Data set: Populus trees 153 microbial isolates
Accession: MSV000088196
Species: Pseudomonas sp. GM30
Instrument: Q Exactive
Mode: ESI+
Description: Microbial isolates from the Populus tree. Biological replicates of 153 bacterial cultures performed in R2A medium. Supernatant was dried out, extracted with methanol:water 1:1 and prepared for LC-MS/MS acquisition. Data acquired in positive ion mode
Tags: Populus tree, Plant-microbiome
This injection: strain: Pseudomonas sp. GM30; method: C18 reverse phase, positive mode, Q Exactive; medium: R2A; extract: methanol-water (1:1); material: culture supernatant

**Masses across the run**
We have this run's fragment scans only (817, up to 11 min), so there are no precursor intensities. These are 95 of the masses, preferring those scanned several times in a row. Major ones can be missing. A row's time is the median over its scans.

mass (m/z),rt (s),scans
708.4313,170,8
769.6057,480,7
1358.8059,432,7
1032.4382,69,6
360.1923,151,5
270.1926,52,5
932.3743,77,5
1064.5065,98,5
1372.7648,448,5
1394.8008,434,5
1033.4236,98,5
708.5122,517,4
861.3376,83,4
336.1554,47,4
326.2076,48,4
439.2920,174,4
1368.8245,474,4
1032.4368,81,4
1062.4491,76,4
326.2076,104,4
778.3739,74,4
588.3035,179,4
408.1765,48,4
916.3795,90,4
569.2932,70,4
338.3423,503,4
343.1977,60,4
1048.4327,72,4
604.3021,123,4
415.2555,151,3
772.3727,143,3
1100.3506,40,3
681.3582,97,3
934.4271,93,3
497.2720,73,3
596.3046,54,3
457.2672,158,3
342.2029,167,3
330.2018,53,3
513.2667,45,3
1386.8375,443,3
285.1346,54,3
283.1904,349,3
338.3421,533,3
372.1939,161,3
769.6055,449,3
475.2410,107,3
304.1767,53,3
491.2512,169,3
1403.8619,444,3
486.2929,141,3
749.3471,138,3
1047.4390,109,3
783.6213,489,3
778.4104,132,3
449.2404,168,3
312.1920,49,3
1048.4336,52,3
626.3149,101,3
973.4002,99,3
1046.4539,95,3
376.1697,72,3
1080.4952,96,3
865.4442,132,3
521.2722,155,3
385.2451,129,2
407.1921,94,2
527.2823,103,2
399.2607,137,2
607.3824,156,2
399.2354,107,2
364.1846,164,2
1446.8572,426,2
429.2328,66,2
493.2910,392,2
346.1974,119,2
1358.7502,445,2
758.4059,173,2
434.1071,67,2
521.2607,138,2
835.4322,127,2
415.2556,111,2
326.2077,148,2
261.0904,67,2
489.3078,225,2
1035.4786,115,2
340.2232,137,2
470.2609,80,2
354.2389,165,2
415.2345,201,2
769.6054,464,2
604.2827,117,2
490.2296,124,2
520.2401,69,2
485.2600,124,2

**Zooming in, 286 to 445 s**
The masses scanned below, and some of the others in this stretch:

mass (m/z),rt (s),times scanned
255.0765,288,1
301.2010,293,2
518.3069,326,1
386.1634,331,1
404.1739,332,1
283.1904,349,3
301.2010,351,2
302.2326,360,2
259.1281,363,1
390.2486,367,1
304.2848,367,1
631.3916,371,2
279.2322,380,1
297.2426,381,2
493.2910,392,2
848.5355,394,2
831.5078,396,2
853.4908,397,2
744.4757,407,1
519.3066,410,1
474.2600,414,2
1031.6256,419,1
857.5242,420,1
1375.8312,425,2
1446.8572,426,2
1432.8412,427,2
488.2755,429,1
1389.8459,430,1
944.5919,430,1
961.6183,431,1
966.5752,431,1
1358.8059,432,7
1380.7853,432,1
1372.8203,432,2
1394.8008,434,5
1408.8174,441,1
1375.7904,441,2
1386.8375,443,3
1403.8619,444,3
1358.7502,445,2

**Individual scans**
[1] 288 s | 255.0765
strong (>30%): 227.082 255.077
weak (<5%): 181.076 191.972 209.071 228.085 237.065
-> Ion C14H11N2O3+, likely [M+H]+ of C14H10N2O3; structure open.
Peaks:
227.082 = C13H11N2O2+
255.077 = C14H11N2O3+ precursor
Structure candidates for C14H10N2O3 [M+H]+, most likely first:
9H-Pyrido(3,4-b)indole-3-carboxylic acid, 1-acetyl-, CC(=O)c1nc(C(=O)O)cc2c1[nH]c1ccccc12, p=0.29
5-methyl-4-oxo-1H-1,10-phenanthroline-2-carboxylic acid, Cc1cc2cccnc2c2[nH]c(C(=O)O)cc(=O)c12, p=0.04
other, p=0.67

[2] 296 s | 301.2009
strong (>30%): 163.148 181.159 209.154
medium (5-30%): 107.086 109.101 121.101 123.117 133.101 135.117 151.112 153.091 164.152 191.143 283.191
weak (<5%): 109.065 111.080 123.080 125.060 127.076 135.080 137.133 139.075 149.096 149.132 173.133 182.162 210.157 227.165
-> Ion C16H29O5+, likely [M+H]+ of C16H28O5; structure open.
Peaks:
107.086 = C8H11+
109.101 = C8H13+
121.101 = C9H13+
123.117 = C9H15+
133.101 = C10H13+
135.117 = C10H15+
139.075 = C8H11O2+
151.112 = C10H15O+
153.091 = C9H13O2+
163.148 = C12H19+
181.159 = C12H21O+
191.143 = C13H19O+
209.154 = C13H21O2+
283.191 = C16H27O4+

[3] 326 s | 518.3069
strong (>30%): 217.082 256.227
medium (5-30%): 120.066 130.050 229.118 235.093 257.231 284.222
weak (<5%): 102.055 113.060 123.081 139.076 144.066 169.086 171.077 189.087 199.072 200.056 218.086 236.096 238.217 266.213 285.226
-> Ion C24H44N3O9+, likely [M+H]+ of C24H43N3O9; structure open.
Peaks:
120.066 = C4H10NO3+
130.050 = C5H8NO3+
217.082 = C8H13N2O5+
229.118 = C10H17N2O4+
235.093 = C8H15N2O6+
256.227 = C15H30NO2+
284.222 = C16H30NO3+
Structure candidates for C24H43N3O9 [M+H]+, most likely first:
CCCCCCCC(O)CC(=O)NC(C(=O)NC(CC(=O)O)C(=O)NC(C(=O)O)C(C)O)C(C)CC (in silico), p=0.07
CCCCCCCC(O)CC(=O)NC(CC(C)C)C(=O)NC(CC(=O)O)C(=O)NC(C(=O)O)C(C)O (in silico), p=0.03
other, p=0.90

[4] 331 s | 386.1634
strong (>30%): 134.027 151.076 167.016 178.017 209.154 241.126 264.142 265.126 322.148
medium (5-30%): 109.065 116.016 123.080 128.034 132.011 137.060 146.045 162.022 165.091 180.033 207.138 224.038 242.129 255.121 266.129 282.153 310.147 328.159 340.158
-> Ion formula probably C18H28NO6S+.
Peaks:
109.065 = C7H9O+
116.016 = C4H6NOS+
123.080 = C8H11O+
128.034 = C5H6NO3+
132.011 = C4H6NO2S+
134.027 = C4H8NO2S+
137.060 = C8H9O2+
146.045 = C5H8NO4+
151.076 = C9H11O2+
162.022 = C5H8NO3S+
165.091 = C10H13O2+
167.016 = C8H7O2S+
178.017 = C5H8NO4S+
180.033 = C5H10NO4S+
207.138 = C13H19O2+
209.154 = C13H21O2+
224.038 = C10H10NO3S+
241.126 = C13H21O2S+
255.121 = C17H19S+
264.142 = C15H22NOS+
265.126 = C15H21O2S+
282.153 = C15H24NO2S+
310.147 = C16H24NO3S+
322.148 = C17H24NO3S+
328.159 = C16H26NO4S+
340.158 = C17H26NO4S+

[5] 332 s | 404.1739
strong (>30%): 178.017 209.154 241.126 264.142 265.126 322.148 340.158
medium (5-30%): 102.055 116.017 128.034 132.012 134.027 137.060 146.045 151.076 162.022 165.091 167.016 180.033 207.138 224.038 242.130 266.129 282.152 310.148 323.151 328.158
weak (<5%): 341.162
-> Ion formula probably C18H30NO7S+.
Peaks:
102.055 = C4H8NO2+
116.017 = C4H6NOS+
128.034 = C5H6NO3+
132.012 = C4H6NO2S+
134.027 = C4H8NO2S+
137.060 = C8H9O2+
146.045 = C5H8NO4+
151.076 = C9H11O2+
162.022 = C5H8NO3S+
165.091 = C10H13O2+
167.016 = C8H7O2S+
178.017 = C5H8NO4S+
180.033 = C5H10NO4S+
207.138 = C13H19O2+
209.154 = C13H21O2+
241.126 = C13H21O2S+
264.142 = C15H22NOS+
265.126 = C15H21O2S+
282.152 = C15H24NO2S+
310.148 = C16H24NO3S+
322.148 = C17H24NO3S+
328.158 = C16H26NO4S+
340.158 = C17H26NO4S+
Structure candidates for C18H29NO7S [M+H]+, most likely first:
CC(C)CCCCCC(=O)CCCC(=O)ON1C(=O)CC(S(C)(=O)=O)C1=O, p=0.13
other, p=0.87

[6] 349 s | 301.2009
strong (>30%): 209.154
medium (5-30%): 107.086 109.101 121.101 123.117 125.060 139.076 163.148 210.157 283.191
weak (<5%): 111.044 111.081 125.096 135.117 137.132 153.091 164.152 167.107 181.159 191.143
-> Ion C16H29O5+, likely [M+H]+ of C16H28O5; structure open.
Peaks:
107.086 = C8H11+
109.101 = C8H13+
121.101 = C9H13+
123.117 = C9H15+
125.060 = C7H9O2+
139.076 = C8H11O2+
153.091 = C9H13O2+
163.148 = C12H19+
181.159 = C12H21O+
209.154 = C13H21O2+
283.191 = C16H27O4+

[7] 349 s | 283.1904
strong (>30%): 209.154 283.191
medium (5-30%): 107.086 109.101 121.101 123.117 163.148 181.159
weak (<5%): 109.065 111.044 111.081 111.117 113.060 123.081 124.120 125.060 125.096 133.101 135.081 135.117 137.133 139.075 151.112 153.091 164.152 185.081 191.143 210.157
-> Elutes with scan 6, and together they fit one molecule, C16H28O5, as [M+H]+ there and [M+H-H2O]+ here. The ion is then C16H27O4+.
Peaks:
107.086 = C8H11+
109.101 = C8H13+
111.044 = C6H7O2+
111.081 = C7H11O+
121.101 = C9H13+
123.081 = C8H11O+
123.117 = C9H15+
125.060 = C7H9O2+
133.101 = C10H13+
135.117 = C10H15+
139.075 = C8H11O2+
151.112 = C10H15O+
153.091 = C9H13O2+
163.148 = C12H19+
181.159 = C12H21O+
185.081 = C9H13O4+
191.143 = C13H19O+
209.154 = C13H21O2+
283.191 = C16H27O4+ precursor

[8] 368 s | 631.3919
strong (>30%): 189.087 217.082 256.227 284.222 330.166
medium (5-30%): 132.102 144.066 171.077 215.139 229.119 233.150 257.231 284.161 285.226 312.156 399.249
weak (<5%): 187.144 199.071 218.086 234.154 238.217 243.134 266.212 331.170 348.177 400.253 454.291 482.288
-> Ion C30H55N4O10+, likely [M+H]+ of C30H54N4O10; structure open.
Peaks:
132.102 = C6H14NO2+
144.066 = C6H10NO3+
171.077 = C7H11N2O3+
189.087 = C7H13N2O4+
199.071 = C8H11N2O4+
215.139 = C10H19N2O3+
217.082 = C8H13N2O5+
229.119 = C10H17N2O4+
233.150 = C10H21N2O4+
238.217 = C15H28NO+
256.227 = C15H30NO2+
284.161 = C13H22N3O4+
284.222 = C16H30NO3+
312.156 = C14H22N3O5+
330.166 = C14H24N3O6+
348.177 = C14H26N3O7+
399.249 = C20H35N2O6+

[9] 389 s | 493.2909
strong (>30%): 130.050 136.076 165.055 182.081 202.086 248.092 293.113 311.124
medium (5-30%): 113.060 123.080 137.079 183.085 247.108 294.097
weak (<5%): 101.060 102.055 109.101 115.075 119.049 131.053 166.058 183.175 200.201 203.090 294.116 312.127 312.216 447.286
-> Ion C26H41N2O7+, likely [M+H]+ of C26H40N2O7; structure open. Likely class: Carboxylic acids and derivatives.
Peaks:
113.060 = C6H9O2+
123.080 = C8H11O+
130.050 = C5H8NO3+
136.076 = C8H10NO+
165.055 = C9H9O3+
182.081 = C9H12NO3+
183.175 = C12H23O+
202.086 = C12H12NO2+
247.108 = C13H15N2O3+
248.092 = C13H14NO4+
293.113 = C14H17N2O5+
294.097 = C14H16NO6+
311.124 = C14H19N2O6+
Structure candidates for C26H40N2O7 [M+H]+, most likely first:
CCCCCCCCCCCC(=O)NC(CCC(=O)NC(Cc1ccc(O)cc1)C(=O)O)C(=O)O (in silico), p=0.22
other, p=0.78

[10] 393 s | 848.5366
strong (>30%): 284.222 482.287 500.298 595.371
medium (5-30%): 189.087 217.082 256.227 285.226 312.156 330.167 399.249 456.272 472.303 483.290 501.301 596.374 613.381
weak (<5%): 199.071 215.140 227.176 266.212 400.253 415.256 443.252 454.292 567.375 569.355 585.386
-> Ion formula probably C39H74N7O13+.
Peaks:
189.087 = C7H13N2O4+
217.082 = C8H13N2O5+
256.227 = C15H30NO2+
266.212 = C16H28NO2+
284.222 = C16H30NO3+
472.303 = C23H42N3O7+
482.287 = C24H40N3O7+
500.298 = C24H42N3O8+

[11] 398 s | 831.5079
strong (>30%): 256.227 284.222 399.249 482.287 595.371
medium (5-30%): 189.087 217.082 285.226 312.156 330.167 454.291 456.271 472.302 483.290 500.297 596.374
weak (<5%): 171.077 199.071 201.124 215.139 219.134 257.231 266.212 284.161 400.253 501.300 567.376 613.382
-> Ion formula probably C39H71N6O13+.
Peaks:
171.077 = C7H11N2O3+
189.087 = C7H13N2O4+
217.082 = C8H13N2O5+
256.227 = C15H30NO2+
284.222 = C16H30NO3+
312.156 = C14H22N3O5+
330.167 = C14H24N3O6+
454.291 = C23H40N3O6+
472.302 = C23H42N3O7+
482.287 = C24H40N3O7+
500.297 = C24H42N3O8+

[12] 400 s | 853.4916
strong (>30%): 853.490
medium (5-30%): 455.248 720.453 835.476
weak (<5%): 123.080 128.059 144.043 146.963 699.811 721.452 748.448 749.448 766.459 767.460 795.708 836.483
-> Losses from the precursor: C5H8O4 to 721.452. Low-mass fragments fit 123.080 C8H11O+.

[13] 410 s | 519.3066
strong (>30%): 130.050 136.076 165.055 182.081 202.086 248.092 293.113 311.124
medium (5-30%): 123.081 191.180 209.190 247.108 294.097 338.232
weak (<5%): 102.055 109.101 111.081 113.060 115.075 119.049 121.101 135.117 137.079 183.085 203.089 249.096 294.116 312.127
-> Composition C28H43N2O7+; not identified further. Likely class: Carboxylic acids and derivatives.
Peaks:
119.049 = C8H7O+
121.101 = C9H13+
123.081 = C8H11O+
130.050 = C5H8NO3+
136.076 = C8H10NO+
165.055 = C9H9O3+
182.081 = C9H12NO3+
191.180 = C14H23+
202.086 = C12H12NO2+
209.190 = C14H25O+
247.108 = C13H15N2O3+
248.092 = C13H14NO4+
293.113 = C14H17N2O5+
294.097 = C14H16NO6+
311.124 = C14H19N2O6+
338.232 = C19H32NO4+

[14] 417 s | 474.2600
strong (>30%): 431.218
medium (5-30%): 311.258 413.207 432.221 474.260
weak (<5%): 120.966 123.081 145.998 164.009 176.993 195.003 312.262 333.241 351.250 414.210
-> Tentatively the lipid LPE 16:1 (C21H42NO7P, [M+Na]+).
Peaks:
311.258 = C19H35O3+
413.207 = C19H35NaO6P+
431.218 = C19H37NaO7P+
474.260 = C21H42NNaO7P+ precursor

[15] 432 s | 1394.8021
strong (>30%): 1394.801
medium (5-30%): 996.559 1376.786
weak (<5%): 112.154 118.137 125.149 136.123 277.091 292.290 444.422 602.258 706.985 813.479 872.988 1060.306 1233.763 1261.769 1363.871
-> Ion formula probably C64H113N11NaO21+. Another ion of the same compound would help confirm this.

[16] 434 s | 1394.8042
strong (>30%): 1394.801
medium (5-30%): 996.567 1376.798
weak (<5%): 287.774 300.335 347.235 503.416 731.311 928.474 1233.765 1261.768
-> Ion C64H113N11NaO21+, likely [M+Na]+ of C64H113N11O21; structure open. Another ion of the same compound would help confirm this.
Peaks:
347.235 = C23H32NaO+
1394.801 = C64H113N11NaO21+ precursor

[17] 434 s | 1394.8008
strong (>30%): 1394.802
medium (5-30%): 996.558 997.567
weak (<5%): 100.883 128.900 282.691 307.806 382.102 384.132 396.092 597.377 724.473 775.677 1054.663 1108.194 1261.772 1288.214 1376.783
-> Ion C64H113N11NaO21+, likely [M+Na]+ of C64H113N11O21; structure open. Another ion of the same compound would help confirm this.

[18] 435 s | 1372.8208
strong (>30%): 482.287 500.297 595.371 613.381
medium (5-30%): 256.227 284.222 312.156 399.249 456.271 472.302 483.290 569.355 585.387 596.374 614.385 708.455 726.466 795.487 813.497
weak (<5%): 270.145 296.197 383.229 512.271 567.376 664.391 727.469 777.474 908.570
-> Elutes with scan 16, and together they fit one molecule, C64H113N11O21, as [M+Na]+ there and [M+H]+ here. That would make the ion C64H114N11O21+.

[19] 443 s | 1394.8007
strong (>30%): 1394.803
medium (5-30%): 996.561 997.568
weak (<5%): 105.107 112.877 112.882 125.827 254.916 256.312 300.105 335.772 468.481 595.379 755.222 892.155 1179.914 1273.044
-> Ion formula probably C64H113N11NaO21+. Another ion of the same compound would help confirm this.

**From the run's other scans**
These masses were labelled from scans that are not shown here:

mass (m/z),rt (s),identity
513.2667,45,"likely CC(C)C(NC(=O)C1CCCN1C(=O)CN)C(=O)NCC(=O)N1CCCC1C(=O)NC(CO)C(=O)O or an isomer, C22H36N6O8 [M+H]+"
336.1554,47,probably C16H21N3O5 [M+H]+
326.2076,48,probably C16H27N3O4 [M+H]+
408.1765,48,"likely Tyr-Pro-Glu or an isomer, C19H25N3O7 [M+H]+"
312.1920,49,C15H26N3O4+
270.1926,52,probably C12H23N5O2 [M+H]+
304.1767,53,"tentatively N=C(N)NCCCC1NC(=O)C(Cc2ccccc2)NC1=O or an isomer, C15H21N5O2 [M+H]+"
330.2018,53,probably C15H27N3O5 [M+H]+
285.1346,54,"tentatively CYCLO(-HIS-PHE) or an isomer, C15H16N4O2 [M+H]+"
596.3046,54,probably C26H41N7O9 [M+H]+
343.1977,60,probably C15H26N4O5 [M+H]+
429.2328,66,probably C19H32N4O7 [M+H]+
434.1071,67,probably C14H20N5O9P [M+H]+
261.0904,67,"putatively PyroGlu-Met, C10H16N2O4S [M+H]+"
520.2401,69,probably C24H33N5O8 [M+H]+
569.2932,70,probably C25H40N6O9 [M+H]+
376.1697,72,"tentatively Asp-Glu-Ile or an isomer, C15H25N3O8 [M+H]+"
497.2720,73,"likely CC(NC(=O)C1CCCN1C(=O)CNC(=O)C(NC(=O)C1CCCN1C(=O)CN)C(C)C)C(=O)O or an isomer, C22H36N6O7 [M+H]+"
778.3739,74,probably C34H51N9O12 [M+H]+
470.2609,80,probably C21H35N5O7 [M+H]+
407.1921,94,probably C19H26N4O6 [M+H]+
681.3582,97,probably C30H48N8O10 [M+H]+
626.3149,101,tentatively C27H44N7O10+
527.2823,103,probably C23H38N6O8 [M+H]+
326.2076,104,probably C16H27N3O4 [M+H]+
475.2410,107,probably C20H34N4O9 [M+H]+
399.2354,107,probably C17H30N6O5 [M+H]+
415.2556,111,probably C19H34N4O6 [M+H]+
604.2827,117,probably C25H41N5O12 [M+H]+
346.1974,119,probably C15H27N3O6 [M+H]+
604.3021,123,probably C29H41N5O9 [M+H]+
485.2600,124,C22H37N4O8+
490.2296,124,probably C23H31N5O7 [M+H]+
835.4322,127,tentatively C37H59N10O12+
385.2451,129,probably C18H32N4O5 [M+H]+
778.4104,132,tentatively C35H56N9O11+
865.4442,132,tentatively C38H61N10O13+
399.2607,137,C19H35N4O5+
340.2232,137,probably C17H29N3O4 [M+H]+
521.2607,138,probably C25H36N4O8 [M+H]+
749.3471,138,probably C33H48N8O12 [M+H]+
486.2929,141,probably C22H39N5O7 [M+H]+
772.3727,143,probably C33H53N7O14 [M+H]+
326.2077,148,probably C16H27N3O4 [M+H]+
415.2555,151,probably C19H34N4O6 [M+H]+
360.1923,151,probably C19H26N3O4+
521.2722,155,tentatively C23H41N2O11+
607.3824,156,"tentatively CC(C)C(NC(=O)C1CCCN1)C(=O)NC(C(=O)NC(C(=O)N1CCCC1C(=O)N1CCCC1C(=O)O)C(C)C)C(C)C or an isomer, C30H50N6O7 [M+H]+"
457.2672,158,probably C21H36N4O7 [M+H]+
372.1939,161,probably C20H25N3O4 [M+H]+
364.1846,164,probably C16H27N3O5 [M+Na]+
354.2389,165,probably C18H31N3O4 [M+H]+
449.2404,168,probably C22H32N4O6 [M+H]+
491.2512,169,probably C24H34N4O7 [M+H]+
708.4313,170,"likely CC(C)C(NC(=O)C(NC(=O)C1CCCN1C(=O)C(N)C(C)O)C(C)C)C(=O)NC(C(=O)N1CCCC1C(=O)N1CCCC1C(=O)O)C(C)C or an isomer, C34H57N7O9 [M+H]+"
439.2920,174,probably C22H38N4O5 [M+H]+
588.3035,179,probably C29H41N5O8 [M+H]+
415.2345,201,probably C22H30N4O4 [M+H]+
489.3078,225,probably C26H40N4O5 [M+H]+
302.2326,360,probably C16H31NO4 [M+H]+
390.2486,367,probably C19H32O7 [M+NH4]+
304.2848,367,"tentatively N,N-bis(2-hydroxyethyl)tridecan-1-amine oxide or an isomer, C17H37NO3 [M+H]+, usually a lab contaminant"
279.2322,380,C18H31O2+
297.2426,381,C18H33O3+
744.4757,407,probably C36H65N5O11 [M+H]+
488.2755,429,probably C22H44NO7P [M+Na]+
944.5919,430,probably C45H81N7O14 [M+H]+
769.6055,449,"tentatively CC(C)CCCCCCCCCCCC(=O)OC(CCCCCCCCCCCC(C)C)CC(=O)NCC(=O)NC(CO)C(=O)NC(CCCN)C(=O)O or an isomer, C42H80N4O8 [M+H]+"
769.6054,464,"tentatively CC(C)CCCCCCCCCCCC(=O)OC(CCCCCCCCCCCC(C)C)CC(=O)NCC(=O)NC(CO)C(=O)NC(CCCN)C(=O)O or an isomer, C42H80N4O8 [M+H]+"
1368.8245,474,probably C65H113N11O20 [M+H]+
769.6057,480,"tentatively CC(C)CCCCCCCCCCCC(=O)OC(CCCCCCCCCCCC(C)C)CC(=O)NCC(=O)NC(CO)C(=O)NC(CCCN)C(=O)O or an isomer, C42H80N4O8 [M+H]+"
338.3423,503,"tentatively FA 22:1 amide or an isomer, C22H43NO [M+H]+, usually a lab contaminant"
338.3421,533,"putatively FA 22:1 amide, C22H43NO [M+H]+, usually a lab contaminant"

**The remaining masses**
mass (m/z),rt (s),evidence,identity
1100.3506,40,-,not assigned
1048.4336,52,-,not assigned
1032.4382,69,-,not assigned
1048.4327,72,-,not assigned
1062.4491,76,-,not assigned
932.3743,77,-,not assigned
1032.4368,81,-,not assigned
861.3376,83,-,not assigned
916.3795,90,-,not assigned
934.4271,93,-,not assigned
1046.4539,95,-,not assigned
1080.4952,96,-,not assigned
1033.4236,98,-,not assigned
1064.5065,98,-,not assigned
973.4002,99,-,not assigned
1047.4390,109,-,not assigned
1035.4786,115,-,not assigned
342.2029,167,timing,probably [M+H]+ of the molecule that gives 364.1846 (C16H27N3O5)
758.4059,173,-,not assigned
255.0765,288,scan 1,probably C14H10N2O3 [M+H]+
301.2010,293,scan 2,probably C16H28O5 [M+H]+
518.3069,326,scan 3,probably C24H43N3O9 [M+H]+
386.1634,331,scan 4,tentatively C18H28NO6S+
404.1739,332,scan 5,tentatively C18H30NO7S+
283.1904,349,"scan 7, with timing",probably [M+H-H2O]+ of the molecule that gives 301.2010 (C16H28O5)
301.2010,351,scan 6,probably C16H28O5 [M+H]+
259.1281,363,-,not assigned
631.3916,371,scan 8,probably C30H54N4O10 [M+H]+
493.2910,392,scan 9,probably C26H40N2O7 [M+H]+
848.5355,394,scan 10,tentatively C39H74N7O13+
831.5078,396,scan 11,tentatively C39H71N6O13+
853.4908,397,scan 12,not assigned
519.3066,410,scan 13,C28H43N2O7+
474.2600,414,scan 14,"tentatively LPE 16:1, C21H42NO7P [M+Na]+"
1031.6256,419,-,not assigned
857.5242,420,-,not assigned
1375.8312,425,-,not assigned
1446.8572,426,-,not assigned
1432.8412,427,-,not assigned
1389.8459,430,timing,probably [M+NH4]+ of the molecule that gives 1394.8008 (C64H113N11O21)
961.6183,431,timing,probably [M+NH4]+ of the molecule that gives 944.5919 (C45H81N7O14)
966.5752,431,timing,probably [M+Na]+ of the molecule that gives 944.5919 (C45H81N7O14)
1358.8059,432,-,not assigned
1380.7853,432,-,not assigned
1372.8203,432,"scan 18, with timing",probably [M+H]+ of the molecule that gives 1394.8008 (C64H113N11O21)
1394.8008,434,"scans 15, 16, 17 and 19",probably C64H113N11O21 [M+Na]+
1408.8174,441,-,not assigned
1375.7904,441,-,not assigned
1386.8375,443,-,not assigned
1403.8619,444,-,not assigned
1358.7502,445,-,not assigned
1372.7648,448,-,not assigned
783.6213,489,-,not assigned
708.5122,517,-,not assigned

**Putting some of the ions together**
- At 164 s, 2 masses probably come from one molecule, C16H27N3O5: 364.1846 [M+Na]+ and 342.2029 [M+H]+.
- At 351 s, 2 masses probably come from one molecule, C16H28O5: 301.2010 [M+H]+ and 283.1904 [M+H-H2O]+.
- At 430 s, 3 masses probably come from one molecule, C45H81N7O14: 944.5919 [M+H]+, 966.5752 [M+Na]+ and 961.6183 [M+NH4]+.
- At 434 s, 3 masses probably come from one molecule, C64H113N11O21: 1394.8008 [M+Na]+, 1372.8203 [M+H]+ and 1389.8459 [M+NH4]+.